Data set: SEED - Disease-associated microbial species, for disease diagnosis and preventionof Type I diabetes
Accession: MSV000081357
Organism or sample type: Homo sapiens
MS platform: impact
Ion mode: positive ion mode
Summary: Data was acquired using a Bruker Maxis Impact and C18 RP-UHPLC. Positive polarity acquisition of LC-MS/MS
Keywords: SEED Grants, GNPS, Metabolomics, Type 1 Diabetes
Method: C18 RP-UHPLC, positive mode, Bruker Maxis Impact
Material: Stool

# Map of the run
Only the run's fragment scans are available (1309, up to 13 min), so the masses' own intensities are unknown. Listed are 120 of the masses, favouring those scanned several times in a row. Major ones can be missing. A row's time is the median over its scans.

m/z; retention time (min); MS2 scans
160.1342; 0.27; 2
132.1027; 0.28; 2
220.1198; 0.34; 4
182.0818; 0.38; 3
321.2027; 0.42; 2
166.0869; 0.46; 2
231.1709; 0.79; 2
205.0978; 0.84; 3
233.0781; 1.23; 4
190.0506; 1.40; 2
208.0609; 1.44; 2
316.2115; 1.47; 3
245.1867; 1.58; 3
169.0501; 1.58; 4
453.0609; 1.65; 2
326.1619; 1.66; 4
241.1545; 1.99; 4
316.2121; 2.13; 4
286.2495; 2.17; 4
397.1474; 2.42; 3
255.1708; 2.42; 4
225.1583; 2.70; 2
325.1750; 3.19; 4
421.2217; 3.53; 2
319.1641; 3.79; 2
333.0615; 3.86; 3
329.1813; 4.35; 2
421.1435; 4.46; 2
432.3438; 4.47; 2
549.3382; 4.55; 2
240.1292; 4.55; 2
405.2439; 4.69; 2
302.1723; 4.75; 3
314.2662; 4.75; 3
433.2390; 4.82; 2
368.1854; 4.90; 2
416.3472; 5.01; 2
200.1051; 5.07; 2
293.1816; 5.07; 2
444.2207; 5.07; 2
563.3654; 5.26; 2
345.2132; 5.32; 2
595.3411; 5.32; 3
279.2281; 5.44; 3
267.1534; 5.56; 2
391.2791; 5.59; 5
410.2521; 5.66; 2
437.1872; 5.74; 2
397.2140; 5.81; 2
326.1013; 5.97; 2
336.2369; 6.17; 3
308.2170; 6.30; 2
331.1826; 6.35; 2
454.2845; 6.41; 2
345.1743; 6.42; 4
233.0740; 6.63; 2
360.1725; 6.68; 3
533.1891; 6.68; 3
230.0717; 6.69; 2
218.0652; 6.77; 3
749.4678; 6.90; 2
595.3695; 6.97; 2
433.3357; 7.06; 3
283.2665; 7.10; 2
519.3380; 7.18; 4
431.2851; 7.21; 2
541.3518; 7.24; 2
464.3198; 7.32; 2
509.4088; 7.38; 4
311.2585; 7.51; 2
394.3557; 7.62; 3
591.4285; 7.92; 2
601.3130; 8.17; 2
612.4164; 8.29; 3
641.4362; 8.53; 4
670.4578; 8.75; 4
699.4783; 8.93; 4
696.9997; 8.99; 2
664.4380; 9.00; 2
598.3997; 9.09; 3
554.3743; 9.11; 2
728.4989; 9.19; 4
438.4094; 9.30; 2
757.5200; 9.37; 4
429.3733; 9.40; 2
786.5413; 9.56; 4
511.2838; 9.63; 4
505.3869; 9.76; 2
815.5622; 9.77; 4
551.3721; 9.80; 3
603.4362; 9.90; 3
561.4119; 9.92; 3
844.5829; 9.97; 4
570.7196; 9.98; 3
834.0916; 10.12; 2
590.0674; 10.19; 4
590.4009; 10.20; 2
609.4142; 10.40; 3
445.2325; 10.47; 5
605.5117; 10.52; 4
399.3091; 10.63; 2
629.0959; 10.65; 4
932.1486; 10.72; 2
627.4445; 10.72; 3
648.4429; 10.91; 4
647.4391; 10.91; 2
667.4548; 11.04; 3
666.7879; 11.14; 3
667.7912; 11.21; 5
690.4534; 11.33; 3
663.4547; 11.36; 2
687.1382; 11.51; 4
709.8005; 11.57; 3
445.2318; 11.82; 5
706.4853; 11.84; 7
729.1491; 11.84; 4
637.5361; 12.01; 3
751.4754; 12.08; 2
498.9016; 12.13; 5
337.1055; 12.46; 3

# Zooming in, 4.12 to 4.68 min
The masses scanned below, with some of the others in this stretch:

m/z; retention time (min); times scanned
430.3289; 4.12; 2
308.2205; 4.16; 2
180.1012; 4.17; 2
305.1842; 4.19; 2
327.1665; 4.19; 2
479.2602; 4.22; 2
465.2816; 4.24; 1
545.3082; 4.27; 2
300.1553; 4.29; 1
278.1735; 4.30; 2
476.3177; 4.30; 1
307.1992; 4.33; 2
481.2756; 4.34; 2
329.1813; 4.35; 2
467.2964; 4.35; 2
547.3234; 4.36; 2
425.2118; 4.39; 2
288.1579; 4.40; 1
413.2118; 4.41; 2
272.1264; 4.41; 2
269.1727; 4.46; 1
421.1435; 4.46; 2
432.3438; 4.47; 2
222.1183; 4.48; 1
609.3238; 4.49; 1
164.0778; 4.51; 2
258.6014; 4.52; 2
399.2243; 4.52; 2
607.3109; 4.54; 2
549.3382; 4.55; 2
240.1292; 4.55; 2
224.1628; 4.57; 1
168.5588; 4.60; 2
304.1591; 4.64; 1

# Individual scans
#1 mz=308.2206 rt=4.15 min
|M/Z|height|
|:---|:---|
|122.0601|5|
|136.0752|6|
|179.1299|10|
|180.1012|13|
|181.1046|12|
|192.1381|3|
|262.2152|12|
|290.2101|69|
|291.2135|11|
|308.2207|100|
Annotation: C18H30NO3+; most likely C18H29NO3 as [M+H]+. No structure assigned. Confidence 0.98. Class: Pyridines and derivatives.
Peaks:
  122.0601: C7H8NO+
  136.0752: C8H10NO+
  180.1012: C10H14NO2+
  192.1381: C12H18NO+
  262.2152: C17H28NO+
  290.2101: C18H28NO2+
  308.2207: precursor

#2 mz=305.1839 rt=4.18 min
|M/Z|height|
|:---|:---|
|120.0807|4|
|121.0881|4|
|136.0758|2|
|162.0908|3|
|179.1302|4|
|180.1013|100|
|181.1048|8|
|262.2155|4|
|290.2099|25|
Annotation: Best ion formula, uncertain: C17H25N2O3+. This ion alone may not settle the call. Confidence 0.51.
Peaks:
  120.0807: C8H10N+
  180.1013: C10H14NO2+

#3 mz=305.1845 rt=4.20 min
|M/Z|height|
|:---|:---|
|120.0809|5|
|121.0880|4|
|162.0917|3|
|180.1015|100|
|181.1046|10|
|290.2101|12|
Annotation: Formula candidates: C17H25N2O3+, score 0.10.

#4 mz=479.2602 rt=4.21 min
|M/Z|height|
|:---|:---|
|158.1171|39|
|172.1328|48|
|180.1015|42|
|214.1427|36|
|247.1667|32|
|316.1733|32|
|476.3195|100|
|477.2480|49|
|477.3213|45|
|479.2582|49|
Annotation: Best ion formula, uncertain: C26H39O8+. A better scan would help confirm this. Some main peaks are unassigned, so the spectrum may be mixed.

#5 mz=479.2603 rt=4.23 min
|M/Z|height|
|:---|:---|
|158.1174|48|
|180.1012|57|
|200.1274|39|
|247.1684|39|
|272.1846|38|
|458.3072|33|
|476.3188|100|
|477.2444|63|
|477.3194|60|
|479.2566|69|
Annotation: Unknown.

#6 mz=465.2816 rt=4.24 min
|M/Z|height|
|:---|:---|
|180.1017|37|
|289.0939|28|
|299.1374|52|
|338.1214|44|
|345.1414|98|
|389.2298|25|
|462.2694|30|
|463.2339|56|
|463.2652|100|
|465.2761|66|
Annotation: Unknown.

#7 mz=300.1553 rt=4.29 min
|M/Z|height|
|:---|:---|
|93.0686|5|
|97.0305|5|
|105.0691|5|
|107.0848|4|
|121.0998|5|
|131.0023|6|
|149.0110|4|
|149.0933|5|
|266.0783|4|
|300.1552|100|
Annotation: Composition C16H23NNaO3+; not identified further. Confidence 0.98. Class: Piperidines. This ion alone may not settle the call.
Peaks:
  149.0933: C8H14NaO+
  300.1552: precursor

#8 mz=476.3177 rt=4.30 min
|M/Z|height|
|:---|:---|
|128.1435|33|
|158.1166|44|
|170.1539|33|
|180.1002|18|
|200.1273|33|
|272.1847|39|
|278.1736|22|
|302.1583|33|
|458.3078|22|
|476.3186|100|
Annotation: Precursor loses H2O to 458.3078. By mass alone: 128.1435 C8H18N+.

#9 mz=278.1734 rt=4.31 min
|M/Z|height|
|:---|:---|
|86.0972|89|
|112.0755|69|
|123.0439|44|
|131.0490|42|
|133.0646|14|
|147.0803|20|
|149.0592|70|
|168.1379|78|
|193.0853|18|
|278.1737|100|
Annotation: [M+H]+ of C16H23NO3, probably O=C(CCCCc1ccc(O)c(O)c1)N1CCCCC1. Confidence 0.75. Class: Piperidines.
Structure candidates for C16H23NO3 [M+H]+, most likely first:
  O=C(CCCCc1ccc(O)c(O)c1)N1CCCCC1, p=75%
  not listed, p=25%
Peaks:
  86.0972: C5H12N+ (*N1CCCCC1)
  112.0755: C6H10NO+ (*C(=O)N1CCCCC1)
  123.0439: C7H7O2+ (*Cc1ccc(O)c(O)c1)
  131.0490: C9H7O+
  133.0646: C9H9O+
  147.0803: C10H11O+
  149.0592: C9H9O2+
  168.1379: C10H18NO+ (*CCCCC(=O)N1CCCCC1)
  193.0853: C11H13O3+ (*C(=O)CCCCc1ccc(O)c(O)c1)
  278.1737: precursor

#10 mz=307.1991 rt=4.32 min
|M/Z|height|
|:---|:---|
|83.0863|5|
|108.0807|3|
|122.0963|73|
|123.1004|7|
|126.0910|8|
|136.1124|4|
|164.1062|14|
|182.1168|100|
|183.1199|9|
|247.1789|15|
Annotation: Best ion formula, uncertain: C17H27N2O3+. Confidence 0.51.
Peaks:
  83.0863: C6H11+
  122.0963: C8H12N+
  126.0910: C7H12NO+
  164.1062: C10H14NO+
  182.1168: C10H16NO2+
  247.1789: C15H23N2O+

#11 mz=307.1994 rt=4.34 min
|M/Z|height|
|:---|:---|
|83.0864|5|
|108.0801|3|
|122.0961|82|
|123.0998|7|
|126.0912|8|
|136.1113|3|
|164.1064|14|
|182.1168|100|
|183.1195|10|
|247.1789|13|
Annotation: Best ion formula, uncertain: C17H27N2O3+. Confidence 0.51.
Peaks:
  83.0864: C6H11+
  122.0961: C8H12N+
  126.0912: C7H12NO+
  164.1064: C10H14NO+
  182.1168: C10H16NO2+
  247.1789: C15H23N2O+

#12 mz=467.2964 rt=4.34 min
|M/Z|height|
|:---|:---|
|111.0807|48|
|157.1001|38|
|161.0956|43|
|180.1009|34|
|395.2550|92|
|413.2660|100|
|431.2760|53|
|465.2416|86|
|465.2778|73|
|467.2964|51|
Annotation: Best ion formula, uncertain: C26H43O7+. A better scan would help confirm this. Confidence 0.74.
Peaks:
  111.0807: C7H11O+
  157.1001: C12H13+
  161.0956: C11H13O+
  395.2550: C26H35O3+
  413.2660: C26H37O4+
  431.2760: C26H39O5+
  467.2964: precursor

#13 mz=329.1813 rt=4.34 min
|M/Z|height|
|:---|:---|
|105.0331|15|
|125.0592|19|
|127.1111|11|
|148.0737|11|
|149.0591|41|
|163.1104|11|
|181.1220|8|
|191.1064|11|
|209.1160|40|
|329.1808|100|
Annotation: Best ion formula, uncertain: C17H26N2NaO3+. A better scan would help confirm this. Confidence 0.73.
Peaks:
  127.1111: C8H15O+
  148.0737: C7H11NNaO+
  329.1808: precursor

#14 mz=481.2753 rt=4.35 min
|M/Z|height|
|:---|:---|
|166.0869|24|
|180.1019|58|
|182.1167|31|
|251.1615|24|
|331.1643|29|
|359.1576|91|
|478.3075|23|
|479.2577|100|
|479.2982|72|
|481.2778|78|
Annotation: Best ion formula, uncertain: C26H41O8+. A better scan would help confirm this. Some main peaks are unassigned, so the spectrum may be mixed.

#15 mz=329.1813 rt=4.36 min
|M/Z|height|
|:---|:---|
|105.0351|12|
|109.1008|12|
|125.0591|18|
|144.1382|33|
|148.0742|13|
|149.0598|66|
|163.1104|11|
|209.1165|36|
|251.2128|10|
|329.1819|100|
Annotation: Best ion formula, uncertain: C17H26N2NaO3+. A better scan would help confirm this. Confidence 0.63.
Peaks:
  105.0351: C7H5O+
  144.1382: C8H18NO+
  149.0598: C9H9O2+
  329.1819: precursor

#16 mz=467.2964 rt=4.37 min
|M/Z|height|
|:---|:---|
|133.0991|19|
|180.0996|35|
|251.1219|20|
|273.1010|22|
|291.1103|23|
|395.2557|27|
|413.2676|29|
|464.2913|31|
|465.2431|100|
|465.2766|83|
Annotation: Precursor loses 3 H2O to 413.2676.

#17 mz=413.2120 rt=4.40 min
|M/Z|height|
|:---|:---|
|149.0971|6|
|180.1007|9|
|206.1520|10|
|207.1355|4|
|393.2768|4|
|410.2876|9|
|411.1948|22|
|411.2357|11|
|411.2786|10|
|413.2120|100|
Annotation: Best ion formula, uncertain: C19H34NaO8+. This ion alone may not settle the call. Confidence 0.63.
Peaks:
  149.0971: C10H13O+
  207.1355: C11H20NaO2+
  413.2120: precursor

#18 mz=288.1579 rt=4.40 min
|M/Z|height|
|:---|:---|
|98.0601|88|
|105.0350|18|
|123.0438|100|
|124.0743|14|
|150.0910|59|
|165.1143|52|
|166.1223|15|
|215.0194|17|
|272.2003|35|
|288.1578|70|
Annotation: Formula candidates: C17H22NO3+, score 0.39.

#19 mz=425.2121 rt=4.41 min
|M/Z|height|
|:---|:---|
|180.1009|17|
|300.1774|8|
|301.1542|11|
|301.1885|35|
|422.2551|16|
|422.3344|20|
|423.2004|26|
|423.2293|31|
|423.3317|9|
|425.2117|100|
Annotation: Not annotated.

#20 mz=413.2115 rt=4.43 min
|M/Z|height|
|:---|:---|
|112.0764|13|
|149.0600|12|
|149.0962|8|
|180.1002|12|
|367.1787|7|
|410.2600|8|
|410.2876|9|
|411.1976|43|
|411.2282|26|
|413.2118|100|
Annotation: Best ion formula, uncertain: C19H34NaO8+. This ion alone may not settle the call.

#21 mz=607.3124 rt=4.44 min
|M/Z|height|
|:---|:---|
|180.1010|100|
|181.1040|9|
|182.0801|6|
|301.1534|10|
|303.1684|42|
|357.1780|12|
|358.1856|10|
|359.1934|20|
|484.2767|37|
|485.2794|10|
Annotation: C33H43N4O7+; most likely C33H42N4O7 as [M+H]+. No structure assigned. Confidence 0.85. Class: Tetrapyrroles and derivatives.
Peaks:
  358.1856: C17H28NO7+
  484.2767: C27H38N3O5+

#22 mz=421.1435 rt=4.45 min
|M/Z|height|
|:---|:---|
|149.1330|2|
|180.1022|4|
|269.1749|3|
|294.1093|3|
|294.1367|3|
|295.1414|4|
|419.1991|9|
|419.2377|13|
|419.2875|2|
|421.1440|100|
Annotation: No confident match or formula.

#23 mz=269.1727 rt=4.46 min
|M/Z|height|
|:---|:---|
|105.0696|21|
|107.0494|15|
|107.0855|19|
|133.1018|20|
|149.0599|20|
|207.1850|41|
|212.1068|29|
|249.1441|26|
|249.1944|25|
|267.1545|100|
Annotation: Best ion formula, uncertain: C15H25O4+. A better scan would help confirm this. Some main peaks are unassigned, so the spectrum may be mixed.

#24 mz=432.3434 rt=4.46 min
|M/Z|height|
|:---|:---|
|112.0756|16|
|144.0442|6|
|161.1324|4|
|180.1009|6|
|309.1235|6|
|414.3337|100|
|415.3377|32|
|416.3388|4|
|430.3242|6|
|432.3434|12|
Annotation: Tentatively CC1CNC2C(C)C3C(CC4C5CCC6CC(O)CCC6(C)C5CCC43C)OC2(O)C1 or a related isomer (C27H45NO3, [M+H]+). Confidence 0.51. Class: Steroids and steroid derivatives.
Structure candidates for C27H45NO3 [M+H]+, most likely first:
  CC1CNC2C(C)C3C(CC4C5CCC6CC(O)CCC6(C)C5CCC43C)OC2(O)C1, p=35%
  CC1CNC2(CC1O)OC1CC3C4CCC5CC(O)CCC5(C)C4CCC3(C)C1C2C, p=6%
  Peimine, CC1CCC2N(C1)CC1C3CC4C(CC(O)C5CC(O)CCC54C)C3CCC1C2(C)O, p=3%
  not listed, p=56%
Peaks:
  112.0756: C6H10NO+
  144.0442: C9H6NO+
  180.1009: C10H14NO2+
  414.3337: C27H44NO2+
  432.3434: precursor

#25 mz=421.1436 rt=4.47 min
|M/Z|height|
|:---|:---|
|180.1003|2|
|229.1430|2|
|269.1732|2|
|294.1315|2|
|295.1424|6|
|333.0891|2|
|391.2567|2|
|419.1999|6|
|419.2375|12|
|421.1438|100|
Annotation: No confident match or formula.

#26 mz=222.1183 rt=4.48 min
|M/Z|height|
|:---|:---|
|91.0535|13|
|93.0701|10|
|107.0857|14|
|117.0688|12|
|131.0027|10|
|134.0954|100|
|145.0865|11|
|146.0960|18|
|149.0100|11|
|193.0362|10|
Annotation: Formula candidates: C9H20NO3S+, score 0.08.

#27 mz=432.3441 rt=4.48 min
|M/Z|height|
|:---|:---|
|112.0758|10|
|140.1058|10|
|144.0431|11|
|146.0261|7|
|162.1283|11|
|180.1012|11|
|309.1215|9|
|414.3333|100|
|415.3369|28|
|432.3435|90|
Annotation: C27H46NO3+; most likely C27H45NO3 as [M+H]+. No structure assigned. Confidence 0.88. Class: Steroids and steroid derivatives.
Structure candidates for C27H45NO3 [M+H]+, most likely first:
  Peimine, CC1CCC2N(C1)CC1C3CC4C(CC(O)C5CC(O)CCC54C)C3CCC1C2(C)O, p=14%
  CC(CCC(=O)NC1CC1)C1CCC2C3CCC4CC(O)CCC4(C)C3CC(O)C12C, p=6%
  CC1CCC2C(C)C3CCC4(O)C(CC5C4CC(O)C4CC(O)CCC45C)C3CN2C1, p=6%
  CC1CNC2C(C)C3C(CC4C5CCC6CC(O)CCC6(C)C5CCC43C)OC2(O)C1, p=3%
  not listed, p=71%
Peaks:
  112.0758: C6H10NO+
  140.1058: C8H14NO+
  144.0431: C9H6NO+
  162.1283: C11H16N+
  180.1012: C10H14NO2+
  414.3333: C27H44NO2+
  432.3435: precursor

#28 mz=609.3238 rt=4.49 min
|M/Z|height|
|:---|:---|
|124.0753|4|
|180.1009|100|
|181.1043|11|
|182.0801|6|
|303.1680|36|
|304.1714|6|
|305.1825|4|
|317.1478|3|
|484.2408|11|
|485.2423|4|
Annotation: C33H45N4O7+; most likely C33H44N4O7 as [M+H]+. No structure assigned. Confidence 0.77. Class: Tetrapyrroles and derivatives. A better scan would help confirm this.
Structure candidates for C33H44N4O7 [M+H]+, most likely first:
  CCC1=C(C)C(Cc2[nH]c(Cc3[nH]c(CC4NC(=O)C(C)=C4CCO)c(C)c3CCC(=O)O)c(CCC(=O)O)c2C)NC1=O, p=22%
  CC=C1C(=O)NC(Cc2[nH]c(Cc3[nH]c(=CC4NC(=O)C(C)C4CC)c(=CO)c3CCC(=O)O)c(CCC(=O)O)c2C)C1C, p=3%
  CCC1C(=O)NC(Cc2[nH]c(Cc3[nH]c(C=C4NC(=O)C(C)C4CC)c(C)c3CCC(=O)O)c(CCC(=O)O)c2C)C1=CO, p=3%
  not listed, p=72%
Peaks:
  124.0753: C7H10NO+
  484.2408: C26H34N3O6+

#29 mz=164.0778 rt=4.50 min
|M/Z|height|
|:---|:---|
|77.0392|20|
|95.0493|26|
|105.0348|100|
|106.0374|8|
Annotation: Best ion formula, uncertain: C10H11O2+. The selected precursor is its M+1 isotope peak. Confidence 0.89.

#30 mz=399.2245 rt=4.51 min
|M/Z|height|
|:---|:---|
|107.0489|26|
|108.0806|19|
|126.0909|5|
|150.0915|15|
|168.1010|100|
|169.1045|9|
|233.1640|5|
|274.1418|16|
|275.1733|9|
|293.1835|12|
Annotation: C23H31N2O4+; most likely C23H30N2O4 as [M+H]+. No structure assigned. Confidence 0.84.
Peaks:
  107.0489: C7H7O+
  108.0806: C7H10N+
  126.0909: C7H12NO+
  150.0915: C9H12NO+
  168.1010: C9H14NO2+
  233.1640: C14H21N2O+
  274.1418: C16H20NO3+
  275.1733: C16H23N2O2+
  293.1835: C16H25N2O3+

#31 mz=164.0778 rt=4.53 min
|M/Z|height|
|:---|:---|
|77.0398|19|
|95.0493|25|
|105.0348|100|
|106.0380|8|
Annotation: Composition C10H11O2+; not identified further. The selected precursor is its M+1 isotope peak. Confidence 0.94.

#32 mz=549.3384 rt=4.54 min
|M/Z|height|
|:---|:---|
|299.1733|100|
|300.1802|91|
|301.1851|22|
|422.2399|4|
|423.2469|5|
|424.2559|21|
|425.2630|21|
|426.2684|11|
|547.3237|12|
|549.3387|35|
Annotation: Best ion formula, uncertain: C32H45N4O4+. A better scan would help confirm this. Confidence 0.71.
Peaks:
  422.2399: C25H32N3O3+
  423.2469: C29H31N2O+
  424.2559: C25H34N3O3+
  425.2630: C29H33N2O+
  549.3387: precursor

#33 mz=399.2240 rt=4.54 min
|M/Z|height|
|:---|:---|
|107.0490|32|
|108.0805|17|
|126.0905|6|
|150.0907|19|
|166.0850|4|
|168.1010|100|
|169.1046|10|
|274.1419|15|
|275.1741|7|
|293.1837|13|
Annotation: C23H31N2O4+; most likely C23H30N2O4 as [M+H]+. No structure assigned. Confidence 0.84.
Peaks:
  107.0490: C7H7O+
  108.0805: C7H10N+
  126.0905: C7H12NO+
  150.0907: C9H12NO+
  166.0850: C9H12NO2+
  168.1010: C9H14NO2+
  274.1419: C16H20NO3+
  275.1741: C16H23N2O2+
  293.1837: C16H25N2O3+

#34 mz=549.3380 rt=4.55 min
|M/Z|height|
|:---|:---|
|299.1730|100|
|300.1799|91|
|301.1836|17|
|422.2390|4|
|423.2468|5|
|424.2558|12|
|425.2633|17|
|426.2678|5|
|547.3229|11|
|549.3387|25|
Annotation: Best ion formula, uncertain: C32H45N4O4+. A better scan would help confirm this. Confidence 0.67.
Peaks:
  423.2468: C29H31N2O+
  424.2558: C25H34N3O3+
  425.2633: C29H33N2O+
  549.3387: precursor

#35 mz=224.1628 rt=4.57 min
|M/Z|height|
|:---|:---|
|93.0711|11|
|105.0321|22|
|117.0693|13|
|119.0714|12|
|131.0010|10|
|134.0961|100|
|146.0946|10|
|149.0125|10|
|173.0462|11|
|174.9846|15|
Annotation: C13H22NO2+; most likely C13H21NO2 as [M+H]+. No structure assigned. A better scan would help confirm this. Confidence 0.82.
Peaks:
  93.0711: C7H9+
  105.0321: C7H5O+
  117.0693: C9H9+
  134.0961: C9H12N+

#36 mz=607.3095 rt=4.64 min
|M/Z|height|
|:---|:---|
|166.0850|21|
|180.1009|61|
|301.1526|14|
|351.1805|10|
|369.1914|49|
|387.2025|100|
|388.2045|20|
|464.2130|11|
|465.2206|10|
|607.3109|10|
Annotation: [M+Na]+ of C30H48O11; probably Cholic acid glucuronide, CC(CCC(=O)O)C1CCC2C3C(O)CC4CC(OC5OC(C(=O)O)C(O)C(O)C5O)CCC4(C)C3CC(O)C12C or a near isomer. Confidence 0.72. Class: Steroids and steroid derivatives. A better scan would help confirm this.
Peaks:
  301.1526: C11H25O9+
  607.3109: precursor

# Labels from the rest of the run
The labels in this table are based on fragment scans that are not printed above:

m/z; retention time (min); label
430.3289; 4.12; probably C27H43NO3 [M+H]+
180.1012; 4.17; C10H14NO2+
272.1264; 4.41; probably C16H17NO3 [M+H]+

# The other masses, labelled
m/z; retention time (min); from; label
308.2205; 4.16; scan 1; probably C18H29NO3 [M+H]+
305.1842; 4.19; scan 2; tentatively C17H25N2O3+
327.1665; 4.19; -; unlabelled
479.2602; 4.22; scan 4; tentatively C26H39O8+ (the spectrum may be mixed)
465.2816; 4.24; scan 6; unlabelled
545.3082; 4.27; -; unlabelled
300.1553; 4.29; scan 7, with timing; probably [M+Na]+ of the molecule that gives 278.1735 (likely O=C(CCCCc1ccc(O)c(O)c1)N1CCCCC1)
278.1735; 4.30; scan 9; likely O=C(CCCCc1ccc(O)c(O)c1)N1CCCCC1, C16H23NO3 [M+H]+
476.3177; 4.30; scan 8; unlabelled
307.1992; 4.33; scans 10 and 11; tentatively C17H27N2O3+
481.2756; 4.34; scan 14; tentatively C26H41O8+ (the spectrum may be mixed)
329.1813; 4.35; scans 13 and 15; tentatively C17H26N2NaO3+
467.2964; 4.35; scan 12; tentatively C26H43O7+
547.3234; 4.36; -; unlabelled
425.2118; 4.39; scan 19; unlabelled
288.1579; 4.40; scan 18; unlabelled
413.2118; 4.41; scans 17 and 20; tentatively C19H34NaO8+
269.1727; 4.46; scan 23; tentatively C15H25O4+ (the spectrum may be mixed)
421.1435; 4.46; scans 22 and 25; unlabelled
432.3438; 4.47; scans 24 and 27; tentatively CC1CNC2C(C)C3C(CC4C5CCC6CC(O)CCC6(C)C5CCC43C)OC2(O)C1 or an isomer, C27H45NO3 [M+H]+
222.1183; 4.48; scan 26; unlabelled
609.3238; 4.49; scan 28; probably C33H44N4O7 [M+H]+
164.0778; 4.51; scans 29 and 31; perhaps an isotope peak of C10H11O2+
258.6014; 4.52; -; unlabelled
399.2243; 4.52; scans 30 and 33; probably C23H30N2O4 [M+H]+
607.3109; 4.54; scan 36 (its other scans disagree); likely Cholic acid glucuronide or an isomer, C30H48O11 [M+Na]+
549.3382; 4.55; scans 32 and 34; tentatively C32H45N4O4+
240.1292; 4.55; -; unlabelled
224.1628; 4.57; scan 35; probably C13H21NO2 [M+H]+
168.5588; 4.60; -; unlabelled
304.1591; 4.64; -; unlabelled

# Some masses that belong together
- At 4.30 min, 2 masses probably come from one molecule, likely O=C(CCCCc1ccc(O)c(O)c1)N1CCCCC1 (C16H23NO3): 278.1735 [M+H]+ and 300.1553 [M+Na]+.